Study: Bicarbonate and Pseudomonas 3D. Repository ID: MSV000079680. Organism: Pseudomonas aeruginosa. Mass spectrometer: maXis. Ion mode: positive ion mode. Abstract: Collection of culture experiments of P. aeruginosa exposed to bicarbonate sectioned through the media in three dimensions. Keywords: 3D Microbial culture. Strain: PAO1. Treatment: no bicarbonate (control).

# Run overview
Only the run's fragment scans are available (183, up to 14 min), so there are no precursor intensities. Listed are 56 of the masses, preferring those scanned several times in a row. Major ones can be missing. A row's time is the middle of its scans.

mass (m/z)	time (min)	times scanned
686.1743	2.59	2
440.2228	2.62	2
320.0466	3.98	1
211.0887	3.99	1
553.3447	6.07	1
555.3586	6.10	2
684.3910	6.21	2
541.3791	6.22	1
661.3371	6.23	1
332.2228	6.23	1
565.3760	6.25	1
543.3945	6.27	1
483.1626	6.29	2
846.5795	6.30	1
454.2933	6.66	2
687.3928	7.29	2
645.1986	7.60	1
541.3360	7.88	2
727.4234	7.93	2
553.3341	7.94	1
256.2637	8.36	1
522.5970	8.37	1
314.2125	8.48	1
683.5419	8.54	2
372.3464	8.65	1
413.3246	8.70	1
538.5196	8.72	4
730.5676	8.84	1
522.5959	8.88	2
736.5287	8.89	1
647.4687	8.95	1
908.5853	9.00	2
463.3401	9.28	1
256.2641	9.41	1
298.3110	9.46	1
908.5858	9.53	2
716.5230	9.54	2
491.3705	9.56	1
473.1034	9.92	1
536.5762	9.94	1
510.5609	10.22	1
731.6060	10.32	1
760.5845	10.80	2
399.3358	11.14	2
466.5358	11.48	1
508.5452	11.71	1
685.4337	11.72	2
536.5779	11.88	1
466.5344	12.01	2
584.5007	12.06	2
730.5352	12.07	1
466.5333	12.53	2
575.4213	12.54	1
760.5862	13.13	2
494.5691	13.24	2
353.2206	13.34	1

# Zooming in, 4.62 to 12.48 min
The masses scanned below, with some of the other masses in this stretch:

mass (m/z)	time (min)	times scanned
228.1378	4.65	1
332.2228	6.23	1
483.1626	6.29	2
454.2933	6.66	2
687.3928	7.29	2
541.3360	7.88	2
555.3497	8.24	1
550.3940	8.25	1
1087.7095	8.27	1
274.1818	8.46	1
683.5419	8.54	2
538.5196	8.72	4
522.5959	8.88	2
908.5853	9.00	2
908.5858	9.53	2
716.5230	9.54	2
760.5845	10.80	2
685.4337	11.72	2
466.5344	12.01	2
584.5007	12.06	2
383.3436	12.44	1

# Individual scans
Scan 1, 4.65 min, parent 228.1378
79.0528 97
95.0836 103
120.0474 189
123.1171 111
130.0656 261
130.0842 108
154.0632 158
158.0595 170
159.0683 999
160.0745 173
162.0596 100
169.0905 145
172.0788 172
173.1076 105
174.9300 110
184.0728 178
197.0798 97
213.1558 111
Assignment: Likely formula C15H17NO ([M+H]+, ion C15H18NO+).

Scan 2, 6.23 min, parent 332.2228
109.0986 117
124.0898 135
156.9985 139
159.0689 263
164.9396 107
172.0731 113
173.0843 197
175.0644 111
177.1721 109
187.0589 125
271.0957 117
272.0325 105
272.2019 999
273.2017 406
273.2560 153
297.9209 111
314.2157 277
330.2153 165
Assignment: The ion is C20H30NO3+. Much of the strong signal is not assigned to this ion.

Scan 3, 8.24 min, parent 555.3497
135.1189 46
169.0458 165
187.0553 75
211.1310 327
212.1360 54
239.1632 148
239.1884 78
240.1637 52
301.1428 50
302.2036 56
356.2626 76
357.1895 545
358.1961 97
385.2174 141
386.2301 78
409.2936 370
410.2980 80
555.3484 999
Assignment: Tentatively CCCCCCCCCC(CC(=O)O)OC(=O)CC(CCCCCCC)OC1OC(C)C(O)C(O)C1O or a related isomer (C28H52O9, [M+Na]+). (p = 0.51). Class: Fatty Acyls.
Possible structures for C28H52O9 [M+Na]+ (probability): 40% CCCCCCCCCC(CC(=O)O)OC(=O)CC(CCCCCCC)OC1OC(C)C(O)C(O)C1O; 15% CCCCCCCCCC(CC(=O)OC(CCCCCCC)CC(=O)O)OC1OC(C)C(O)C(O)C1O; 45% not listed
Fragment ions: 169.0458 C6H10NaO4+; 302.2036 C23H26+•; 385.2174 C18H34NaO7+; 386.2301 C20H34O7+•; 555.3484 C28H52NaO9+ precursor

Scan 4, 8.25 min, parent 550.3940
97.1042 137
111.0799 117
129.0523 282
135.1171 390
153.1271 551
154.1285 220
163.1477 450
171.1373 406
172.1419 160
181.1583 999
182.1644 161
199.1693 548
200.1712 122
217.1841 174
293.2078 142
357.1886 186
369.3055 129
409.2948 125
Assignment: Appears at about the same time as scan 3, and together they fit one molecule, C28H52O9, as [M+Na]+ there and [M+NH4]+ here. That would make the ion C28H56NO9+.
Fragment ions: 111.0799 C7H11O+; 135.1171 C10H15+; 153.1271 C10H17O+; 163.1477 C12H19+; 171.1373 C10H19O2+; 181.1583 C12H21O+; 199.1693 C12H23O2+

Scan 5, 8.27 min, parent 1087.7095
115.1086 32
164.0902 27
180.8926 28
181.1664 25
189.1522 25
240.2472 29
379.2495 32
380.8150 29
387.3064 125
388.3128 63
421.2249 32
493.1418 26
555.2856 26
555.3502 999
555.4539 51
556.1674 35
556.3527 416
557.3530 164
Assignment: Elutes with scan 3, and together they fit one molecule, C28H52O9, as [M+Na]+ there and [2M+Na]+ here. That would make the ion C56H104NaO18+.

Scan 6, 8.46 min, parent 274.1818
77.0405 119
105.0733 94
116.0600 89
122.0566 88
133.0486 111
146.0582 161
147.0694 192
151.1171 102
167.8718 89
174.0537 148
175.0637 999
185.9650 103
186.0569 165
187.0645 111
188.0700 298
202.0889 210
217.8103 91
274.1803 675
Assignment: Best ion formula, uncertain: C17H24NO2+. (p = 0.56).
Fragment ions: 174.0537 C10H8NO2+; 175.0637 C10H9NO2+•; 188.0700 C11H10NO2+ (loss of C6H14); 274.1803 C17H24NO2+ precursor

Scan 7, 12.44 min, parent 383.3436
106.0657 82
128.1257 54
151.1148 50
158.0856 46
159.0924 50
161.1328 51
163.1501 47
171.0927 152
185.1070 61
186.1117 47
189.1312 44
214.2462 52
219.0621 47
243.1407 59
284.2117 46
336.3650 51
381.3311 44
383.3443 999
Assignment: By mass alone: 161.1328 C12H17+, 106.0657 C7H8N+. Formula candidates: C26H43N2+ 0.11.

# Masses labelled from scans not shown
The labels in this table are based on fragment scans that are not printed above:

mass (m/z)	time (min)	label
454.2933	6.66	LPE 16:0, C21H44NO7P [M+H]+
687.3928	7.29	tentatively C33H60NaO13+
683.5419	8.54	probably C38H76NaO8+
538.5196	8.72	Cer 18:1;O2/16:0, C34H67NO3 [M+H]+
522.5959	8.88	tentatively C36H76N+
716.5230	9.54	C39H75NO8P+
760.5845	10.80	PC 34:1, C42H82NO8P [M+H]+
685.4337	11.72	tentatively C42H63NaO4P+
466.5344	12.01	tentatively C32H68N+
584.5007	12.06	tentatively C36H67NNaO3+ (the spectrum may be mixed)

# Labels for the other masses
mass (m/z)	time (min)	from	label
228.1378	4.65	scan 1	probably C15H17NO [M+H]+
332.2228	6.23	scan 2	probably C20H30NO3+ (the spectrum may be mixed)
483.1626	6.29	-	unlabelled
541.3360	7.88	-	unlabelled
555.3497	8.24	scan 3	tentatively CCCCCCCCCC(CC(=O)O)OC(=O)CC(CCCCCCC)OC1OC(C)C(O)C(O)C1O or an isomer, C28H52O9 [M+Na]+
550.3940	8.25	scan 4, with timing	probably [M+NH4]+ of the molecule that gives 555.3497 (C28H52O9)
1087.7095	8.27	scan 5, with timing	probably [2M+Na]+ of the molecule that gives 555.3497 (C28H52O9)
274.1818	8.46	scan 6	tentatively C17H24NO2+
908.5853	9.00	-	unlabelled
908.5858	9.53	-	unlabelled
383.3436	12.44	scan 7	unlabelled

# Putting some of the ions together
- At 8.24 min, 3 masses probably come from one molecule, tentatively CCCCCCCCCC(CC(=O)O)OC(=O)CC(CCCCCCC)OC1OC(C)C(O)C(O)C1O or an isomer (C28H52O9): 555.3497 [M+Na]+, 550.3940 [M+NH4]+ and 1087.7095 [2M+Na]+.